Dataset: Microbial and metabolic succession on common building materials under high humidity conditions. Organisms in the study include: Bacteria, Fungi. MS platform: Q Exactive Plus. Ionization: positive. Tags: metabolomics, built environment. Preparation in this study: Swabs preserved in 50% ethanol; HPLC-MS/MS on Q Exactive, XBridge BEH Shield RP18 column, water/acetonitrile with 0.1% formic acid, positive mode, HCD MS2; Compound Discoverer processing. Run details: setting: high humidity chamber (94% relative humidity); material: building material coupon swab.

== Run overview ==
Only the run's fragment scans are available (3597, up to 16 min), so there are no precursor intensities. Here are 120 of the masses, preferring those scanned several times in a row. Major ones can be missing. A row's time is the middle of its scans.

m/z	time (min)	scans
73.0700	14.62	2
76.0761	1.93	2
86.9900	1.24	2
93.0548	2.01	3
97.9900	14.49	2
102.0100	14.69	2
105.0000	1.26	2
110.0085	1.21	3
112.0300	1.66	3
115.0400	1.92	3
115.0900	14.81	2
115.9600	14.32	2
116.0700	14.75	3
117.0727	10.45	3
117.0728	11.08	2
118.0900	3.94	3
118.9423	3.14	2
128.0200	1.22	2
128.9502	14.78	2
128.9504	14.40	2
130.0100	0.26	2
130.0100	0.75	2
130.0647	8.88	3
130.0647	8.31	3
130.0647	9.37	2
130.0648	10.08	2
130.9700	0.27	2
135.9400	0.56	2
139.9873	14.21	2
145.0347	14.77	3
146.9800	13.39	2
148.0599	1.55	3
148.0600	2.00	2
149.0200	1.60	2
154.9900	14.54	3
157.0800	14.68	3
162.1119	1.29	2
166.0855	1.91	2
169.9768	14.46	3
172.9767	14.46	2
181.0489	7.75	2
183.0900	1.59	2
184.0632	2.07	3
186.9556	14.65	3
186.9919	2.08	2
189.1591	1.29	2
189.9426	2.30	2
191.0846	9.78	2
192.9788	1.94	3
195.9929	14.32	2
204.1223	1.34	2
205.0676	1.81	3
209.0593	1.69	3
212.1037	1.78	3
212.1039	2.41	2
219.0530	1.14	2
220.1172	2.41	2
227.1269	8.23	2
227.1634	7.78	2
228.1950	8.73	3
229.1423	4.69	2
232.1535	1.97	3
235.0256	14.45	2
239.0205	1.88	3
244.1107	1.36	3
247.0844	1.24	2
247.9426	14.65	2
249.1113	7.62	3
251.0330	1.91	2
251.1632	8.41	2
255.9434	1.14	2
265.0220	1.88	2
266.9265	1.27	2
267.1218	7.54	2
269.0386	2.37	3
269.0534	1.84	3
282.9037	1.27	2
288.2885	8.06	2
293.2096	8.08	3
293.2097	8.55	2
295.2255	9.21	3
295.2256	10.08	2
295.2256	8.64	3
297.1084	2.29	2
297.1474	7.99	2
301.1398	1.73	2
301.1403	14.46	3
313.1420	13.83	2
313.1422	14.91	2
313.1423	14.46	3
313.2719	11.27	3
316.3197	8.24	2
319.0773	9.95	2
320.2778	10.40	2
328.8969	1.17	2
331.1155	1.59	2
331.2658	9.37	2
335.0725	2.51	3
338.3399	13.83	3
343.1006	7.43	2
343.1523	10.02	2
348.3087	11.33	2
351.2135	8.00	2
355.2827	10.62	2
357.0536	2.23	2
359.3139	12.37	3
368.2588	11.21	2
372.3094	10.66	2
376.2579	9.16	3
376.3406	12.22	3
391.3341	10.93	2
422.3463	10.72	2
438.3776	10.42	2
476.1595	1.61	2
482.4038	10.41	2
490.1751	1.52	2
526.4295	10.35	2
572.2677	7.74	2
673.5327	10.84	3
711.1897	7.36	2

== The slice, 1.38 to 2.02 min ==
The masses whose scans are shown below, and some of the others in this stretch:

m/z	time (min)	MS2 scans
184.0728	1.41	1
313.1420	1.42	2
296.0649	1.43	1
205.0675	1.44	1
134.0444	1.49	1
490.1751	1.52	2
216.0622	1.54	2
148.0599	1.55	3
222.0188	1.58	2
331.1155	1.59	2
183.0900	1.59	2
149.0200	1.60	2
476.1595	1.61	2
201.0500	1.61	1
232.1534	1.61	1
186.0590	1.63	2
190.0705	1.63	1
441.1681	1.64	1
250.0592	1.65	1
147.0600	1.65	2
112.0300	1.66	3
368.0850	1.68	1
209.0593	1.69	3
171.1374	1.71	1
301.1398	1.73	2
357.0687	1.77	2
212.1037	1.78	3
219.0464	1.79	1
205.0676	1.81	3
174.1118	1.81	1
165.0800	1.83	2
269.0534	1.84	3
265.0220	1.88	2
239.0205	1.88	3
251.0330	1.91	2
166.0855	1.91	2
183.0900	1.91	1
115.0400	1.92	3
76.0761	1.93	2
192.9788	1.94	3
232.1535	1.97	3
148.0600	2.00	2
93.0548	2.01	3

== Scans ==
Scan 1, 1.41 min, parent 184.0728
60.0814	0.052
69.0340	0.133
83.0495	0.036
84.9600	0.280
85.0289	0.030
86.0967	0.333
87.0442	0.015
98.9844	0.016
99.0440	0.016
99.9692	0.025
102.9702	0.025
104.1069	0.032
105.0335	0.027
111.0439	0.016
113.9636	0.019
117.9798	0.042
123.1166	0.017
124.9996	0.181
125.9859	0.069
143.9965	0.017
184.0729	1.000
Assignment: The ion is C5H15NO4P+. Estimated probability 0.99.
Annotated peaks:
- 60.0814 = C3H10N+
- 69.0340 = C4H5O+
- 83.0495 = C5H7O+
- 86.0967 = C5H12N+
- 98.9844 = H4O4P+
- 104.1069 = C5H14NO+
- 124.9996 = C2H6O4P+
- 184.0729 = C5H15NO4P+ (precursor)

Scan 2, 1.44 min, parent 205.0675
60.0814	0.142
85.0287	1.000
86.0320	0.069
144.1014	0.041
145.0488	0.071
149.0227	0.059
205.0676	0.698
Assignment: Mannitol, OCC(O)C(O)C(O)C(O)CO or a close isomer (C6H14O6, [M+Na]+). Estimated probability 0.93.
Annotated peaks:
- 85.0287 = C4H5O2+
- 145.0488 = C6H9O4+
- 205.0676 = C6H14NaO6+ (precursor)

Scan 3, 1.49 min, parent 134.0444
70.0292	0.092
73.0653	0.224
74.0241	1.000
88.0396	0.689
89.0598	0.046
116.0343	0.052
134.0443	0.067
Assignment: The ion is C4H8NO4+. Estimated probability 1.00. Likely class: Carboxylic acids and derivatives.
Annotated peaks:
- 70.0292 = C3H4NO+
- 74.0241 = C2H4NO2+
- 88.0396 = C3H6NO2+
- 116.0343 = C4H6NO3+
- 134.0443 = C4H8NO4+ (precursor)

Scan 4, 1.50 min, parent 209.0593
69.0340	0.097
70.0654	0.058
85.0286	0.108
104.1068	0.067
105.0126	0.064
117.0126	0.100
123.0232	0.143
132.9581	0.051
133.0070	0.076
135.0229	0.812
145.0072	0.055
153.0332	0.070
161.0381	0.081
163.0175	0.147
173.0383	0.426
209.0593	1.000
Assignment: Level 4: C14H9O2+.

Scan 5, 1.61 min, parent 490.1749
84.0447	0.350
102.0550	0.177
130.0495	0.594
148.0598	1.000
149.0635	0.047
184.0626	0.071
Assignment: Reads as magnesium adduct ion (MgC17H30N4O11+). Estimated probability 0.56.

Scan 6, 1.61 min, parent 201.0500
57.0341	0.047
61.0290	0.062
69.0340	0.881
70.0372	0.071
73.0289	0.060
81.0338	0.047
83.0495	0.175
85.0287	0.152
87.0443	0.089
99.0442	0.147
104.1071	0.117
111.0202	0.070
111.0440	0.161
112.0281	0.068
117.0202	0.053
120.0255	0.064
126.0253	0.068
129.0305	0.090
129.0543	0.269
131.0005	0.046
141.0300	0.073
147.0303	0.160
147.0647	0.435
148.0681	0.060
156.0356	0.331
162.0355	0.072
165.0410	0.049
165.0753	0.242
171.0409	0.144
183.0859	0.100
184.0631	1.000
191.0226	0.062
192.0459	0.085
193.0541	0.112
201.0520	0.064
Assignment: Best ion formula, uncertain: C10H10NaO3+. Another ion of the same compound would help confirm this. Much of the strong signal is not assigned to this ion.

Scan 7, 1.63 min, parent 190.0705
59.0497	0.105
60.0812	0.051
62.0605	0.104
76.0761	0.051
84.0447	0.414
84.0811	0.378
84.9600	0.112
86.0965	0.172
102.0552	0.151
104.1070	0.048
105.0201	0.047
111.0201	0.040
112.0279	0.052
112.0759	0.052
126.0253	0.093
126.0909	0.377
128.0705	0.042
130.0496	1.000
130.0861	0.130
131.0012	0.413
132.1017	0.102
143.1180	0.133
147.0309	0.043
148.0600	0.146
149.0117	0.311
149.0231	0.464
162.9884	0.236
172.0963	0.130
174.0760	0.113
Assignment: Likely formula C7H11NO5 ([M+H]+, ion C7H12NO5+). This scan alone may not settle the call. Estimated probability 0.79.
Annotated peaks:
- 59.0497 = C3H7O+
- 60.0812 = C3H10N+
- 62.0605 = C2H8NO+
- 76.0761 = C3H10NO+
- 84.0447 = C4H6NO+
- 84.0811 = C5H10N+
- 102.0552 = C4H8NO2+
- 112.0759 = C6H10NO+
- 128.0705 = C6H10NO2+
- 130.0496 = C5H8NO3+
- 148.0600 = C5H10NO4+

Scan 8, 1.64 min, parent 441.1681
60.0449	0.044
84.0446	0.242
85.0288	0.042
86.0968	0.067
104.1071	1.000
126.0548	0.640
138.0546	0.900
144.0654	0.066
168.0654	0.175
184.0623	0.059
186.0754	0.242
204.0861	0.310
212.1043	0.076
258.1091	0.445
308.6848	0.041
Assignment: Fragments with one fitting formula: 144.0654 C6H10NO3+, 104.1071 C5H14NO+, 86.0968 C5H12N+, 84.0446 C4H6NO+. Possible markers: 104.1071 (choline), 84.0446 (glutamate or glutamine fragment).

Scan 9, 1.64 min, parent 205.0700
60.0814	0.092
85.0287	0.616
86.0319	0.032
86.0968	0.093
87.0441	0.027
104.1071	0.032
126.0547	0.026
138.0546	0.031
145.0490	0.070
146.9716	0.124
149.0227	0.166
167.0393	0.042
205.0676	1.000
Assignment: Precursor loses C2H4O2 to 145.0490. Fragments with one fitting formula: 85.0287 C4H5O2+. Possible markers: 85.0287 (the acylcarnitine marker).

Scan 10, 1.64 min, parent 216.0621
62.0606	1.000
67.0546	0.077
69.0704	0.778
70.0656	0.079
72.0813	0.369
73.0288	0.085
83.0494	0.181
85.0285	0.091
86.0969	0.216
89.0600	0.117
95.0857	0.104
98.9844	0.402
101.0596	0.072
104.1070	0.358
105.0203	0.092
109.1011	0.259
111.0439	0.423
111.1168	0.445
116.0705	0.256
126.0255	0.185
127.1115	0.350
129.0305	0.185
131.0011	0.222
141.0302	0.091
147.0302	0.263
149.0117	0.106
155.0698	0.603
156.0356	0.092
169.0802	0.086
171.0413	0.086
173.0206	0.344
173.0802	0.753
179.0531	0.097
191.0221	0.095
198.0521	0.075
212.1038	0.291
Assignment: [M+H]+ of C5H14NO6P; best candidate, uncertain: glycerol-3-phosphoethanolamine, NCCOP(=O)(O)OCC(O)CO. Estimated probability 0.67.
Candidates for C5H14NO6P [M+H]+, with the chance of each:
- glycerol-3-phosphoethanolamine, NCCOP(=O)(O)OCC(O)CO, p=67%
- something else, p=33%
Annotated peaks:
- 62.0606 = C2H8NO+
- 67.0546 = C5H7+
- 69.0704 = C5H9+
- 70.0656 = C4H8N+
- 72.0813 = C4H10N+
- 73.0288 = C3H5O2+
- 83.0494 = C5H7O+
- 85.0285 = C4H5O2+
- 86.0969 = C5H12N+
- 89.0600 = C4H9O2+
- 98.9844 = H4O4P+
- 101.0596 = C5H9O2+
- 104.1070 = C5H14NO+
- 116.0705 = C5H10NO2+
- 129.0305 = C2H10O4P+
- 141.0302 = C3H10O4P+
- 171.0413 = C4H12O5P+
- 173.0206 = C3H10O6P+
- 198.0521 = C5H13NO5P+

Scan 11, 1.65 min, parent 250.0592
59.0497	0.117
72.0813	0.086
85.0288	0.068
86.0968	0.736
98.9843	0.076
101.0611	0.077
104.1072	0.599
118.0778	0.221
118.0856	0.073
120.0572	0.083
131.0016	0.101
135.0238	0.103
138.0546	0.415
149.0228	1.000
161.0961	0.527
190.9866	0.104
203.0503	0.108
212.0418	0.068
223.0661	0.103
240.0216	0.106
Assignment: Best ion formula, uncertain: C7H18KNO4P+. Another ion of the same compound would help confirm this. Estimated probability 0.86.
Annotated peaks:
- 59.0497 = C3H7O+
- 72.0813 = C4H10N+
- 86.0968 = C5H12N+
- 104.1072 = C5H14NO+
- 190.9866 = C4H9KO4P+

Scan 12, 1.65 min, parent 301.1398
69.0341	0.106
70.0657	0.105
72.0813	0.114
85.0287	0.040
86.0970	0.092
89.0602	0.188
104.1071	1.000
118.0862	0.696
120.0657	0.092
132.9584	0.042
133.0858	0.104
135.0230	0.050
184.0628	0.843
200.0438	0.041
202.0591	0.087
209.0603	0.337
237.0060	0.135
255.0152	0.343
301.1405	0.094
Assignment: Fragments with one fitting formula: 120.0657 C4H10NO3+, 118.0862 C5H12NO2+, 104.1071 C5H14NO+, 89.0602 C4H9O2+, 86.0970 C5H12N+, 72.0813 C4H10N+, 70.0657 C4H8N+, 69.0341 C4H5O+. Possible markers: 104.1071 (choline), 89.0602 (polyethylene glycol unit).

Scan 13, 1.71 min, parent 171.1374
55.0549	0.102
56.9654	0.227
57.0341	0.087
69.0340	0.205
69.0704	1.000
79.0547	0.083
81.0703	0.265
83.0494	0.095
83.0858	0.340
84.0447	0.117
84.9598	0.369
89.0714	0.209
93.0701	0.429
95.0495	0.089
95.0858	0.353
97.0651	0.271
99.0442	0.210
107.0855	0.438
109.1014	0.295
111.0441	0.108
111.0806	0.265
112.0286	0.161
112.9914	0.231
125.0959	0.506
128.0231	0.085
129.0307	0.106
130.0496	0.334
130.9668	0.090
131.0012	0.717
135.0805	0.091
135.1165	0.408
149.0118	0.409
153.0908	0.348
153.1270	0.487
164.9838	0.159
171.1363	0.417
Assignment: Likely formula C10H18O2 ([M+H]+, ion C10H19O2+). Estimated probability 0.95.
Candidates for C10H18O2 [M+H]+, with the chance of each:
- Citronellic acid, CC(C)=CCCC(C)CC(=O)O, p=9%
- 1,5-dimethyl-4-hexenyl acetate, CC(=O)OC(C)CCC=C(C)C, p=4%
- 2-Octenyl acetate, CCCCCC=CCOC(C)=O, p=4%
- Allyl heptanoate, C=CCOC(=O)CCCCCC, p=3%
- something else, p=80%
Annotated peaks:
- 55.0549 = C4H7+
- 57.0341 = C3H5O+
- 69.0340 = C4H5O+
- 69.0704 = C5H9+
- 79.0547 = C6H7+
- 81.0703 = C6H9+
- 83.0494 = C5H7O+
- 83.0858 = C6H11+
- 93.0701 = C7H9+
- 95.0858 = C7H11+
- 97.0651 = C6H9O+
- 99.0442 = C5H7O2+
- 107.0855 = C8H11+
- 109.1014 = C8H13+
- 111.0806 = C7H11O+
- 125.0959 = C8H13O+
- 135.1165 = C10H15+
- 153.1270 = C10H17O+
- 171.1363 = C10H19O2+ (precursor)

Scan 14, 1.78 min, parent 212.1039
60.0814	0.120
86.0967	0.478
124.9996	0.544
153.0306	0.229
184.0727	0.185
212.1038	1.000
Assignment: Likely 2-[ethoxy(hydroxy)phosphoryl]oxyethyl-trimethylazanium, CCOP(=O)(O)OCC[N+](C)(C)C (C7H19NO4P, [M]+). Estimated probability 0.79.
Candidates for C7H19NO4P [M]+, with the chance of each:
- 2-[ethoxy(hydroxy)phosphoryl]oxyethyl-trimethylazanium, CCOP(=O)(O)OCC[N+](C)(C)C, p=79%
- something else, p=21%
Annotated peaks:
- 60.0814 = C3H10N+ protonated trimethylamine
- 86.0967 = C5H12N+
- 124.9996 = C2H6O4P+
- 153.0306 = C4H10O4P+ (*CCOP(=O)(O)OCC)
- 184.0727 = C5H15NO4P+ phosphocholine head group
- 212.1038 = C7H19NO4P+ (precursor)

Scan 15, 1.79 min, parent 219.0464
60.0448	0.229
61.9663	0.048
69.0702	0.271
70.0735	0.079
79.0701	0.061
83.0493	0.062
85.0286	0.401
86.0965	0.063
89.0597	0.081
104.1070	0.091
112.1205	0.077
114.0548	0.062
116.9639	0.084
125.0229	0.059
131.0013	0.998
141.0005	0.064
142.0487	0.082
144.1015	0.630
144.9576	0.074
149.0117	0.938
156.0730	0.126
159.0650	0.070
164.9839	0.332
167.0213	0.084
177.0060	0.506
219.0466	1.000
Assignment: Best ion formula, uncertain: C6H12NaO7+. This scan alone may not settle the call. Much of the strong signal is not assigned to this ion.

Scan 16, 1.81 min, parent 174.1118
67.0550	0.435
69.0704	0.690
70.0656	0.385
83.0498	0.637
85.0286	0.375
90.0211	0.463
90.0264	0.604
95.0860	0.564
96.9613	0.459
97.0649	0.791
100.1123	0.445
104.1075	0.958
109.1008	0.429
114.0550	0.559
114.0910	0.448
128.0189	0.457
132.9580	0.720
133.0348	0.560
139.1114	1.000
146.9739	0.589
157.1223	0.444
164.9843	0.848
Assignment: Likely formula C8H15NO3 ([M+H]+, ion C8H16NO3+).

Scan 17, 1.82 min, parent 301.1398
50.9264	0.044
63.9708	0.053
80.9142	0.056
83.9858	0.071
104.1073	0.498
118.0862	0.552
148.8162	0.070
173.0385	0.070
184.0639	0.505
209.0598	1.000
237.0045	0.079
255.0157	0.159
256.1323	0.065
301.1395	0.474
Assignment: The ion is C16H22NaO4+. Another ion of the same compound would help confirm this. Much of the strong signal is not assigned to this ion.

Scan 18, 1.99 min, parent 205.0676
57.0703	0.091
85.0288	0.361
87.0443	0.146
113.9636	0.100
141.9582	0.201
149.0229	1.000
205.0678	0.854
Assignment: Best ion formula, uncertain: C6H14NaO6+.

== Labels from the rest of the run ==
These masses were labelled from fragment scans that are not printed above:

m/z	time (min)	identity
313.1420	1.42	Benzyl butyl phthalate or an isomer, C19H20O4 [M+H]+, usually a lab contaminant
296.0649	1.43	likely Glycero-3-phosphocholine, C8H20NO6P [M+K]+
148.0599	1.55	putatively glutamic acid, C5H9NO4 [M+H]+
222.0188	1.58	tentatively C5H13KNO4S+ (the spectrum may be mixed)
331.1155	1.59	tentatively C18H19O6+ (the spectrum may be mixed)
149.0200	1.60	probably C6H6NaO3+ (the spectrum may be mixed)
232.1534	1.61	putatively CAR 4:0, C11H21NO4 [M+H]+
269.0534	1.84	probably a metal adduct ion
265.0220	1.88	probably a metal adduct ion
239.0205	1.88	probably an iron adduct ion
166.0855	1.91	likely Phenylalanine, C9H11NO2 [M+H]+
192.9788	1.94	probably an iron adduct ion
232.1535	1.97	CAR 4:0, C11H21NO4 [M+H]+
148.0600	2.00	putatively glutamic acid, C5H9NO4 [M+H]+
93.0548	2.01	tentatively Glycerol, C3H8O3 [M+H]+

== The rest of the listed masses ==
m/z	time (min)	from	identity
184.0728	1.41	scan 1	C5H15NO4P+
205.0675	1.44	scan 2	Mannitol or an isomer, C6H14O6 [M+Na]+
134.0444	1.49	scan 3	C4H8NO4+
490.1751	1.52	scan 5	probably a magnesium adduct ion
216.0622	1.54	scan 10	tentatively glycerol-3-phosphoethanolamine, C5H14NO6P [M+H]+
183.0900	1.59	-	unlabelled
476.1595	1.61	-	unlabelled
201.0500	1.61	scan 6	tentatively C10H10NaO3+ (the spectrum may be mixed)
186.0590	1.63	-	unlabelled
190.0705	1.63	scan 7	probably C7H11NO5 [M+H]+
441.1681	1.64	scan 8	unlabelled
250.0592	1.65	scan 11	tentatively C7H18KNO4P+
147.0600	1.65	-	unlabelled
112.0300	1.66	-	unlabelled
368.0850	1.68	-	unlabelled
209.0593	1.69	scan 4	C14H9O2+
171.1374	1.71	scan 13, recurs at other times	probably C10H18O2 [M+H]+ (perhaps background, or a peak's tail)
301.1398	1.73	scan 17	probably C16H22NaO4+ (the spectrum may be mixed)
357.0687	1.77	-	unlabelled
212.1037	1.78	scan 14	likely 2-[ethoxy(hydroxy)phosphoryl]oxyethyl-trimethylazanium, C7H19NO4P [M]+
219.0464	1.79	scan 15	tentatively C6H12NaO7+ (the spectrum may be mixed)
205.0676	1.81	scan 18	tentatively C6H14NaO6+
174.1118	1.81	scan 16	probably C8H15NO3 [M+H]+
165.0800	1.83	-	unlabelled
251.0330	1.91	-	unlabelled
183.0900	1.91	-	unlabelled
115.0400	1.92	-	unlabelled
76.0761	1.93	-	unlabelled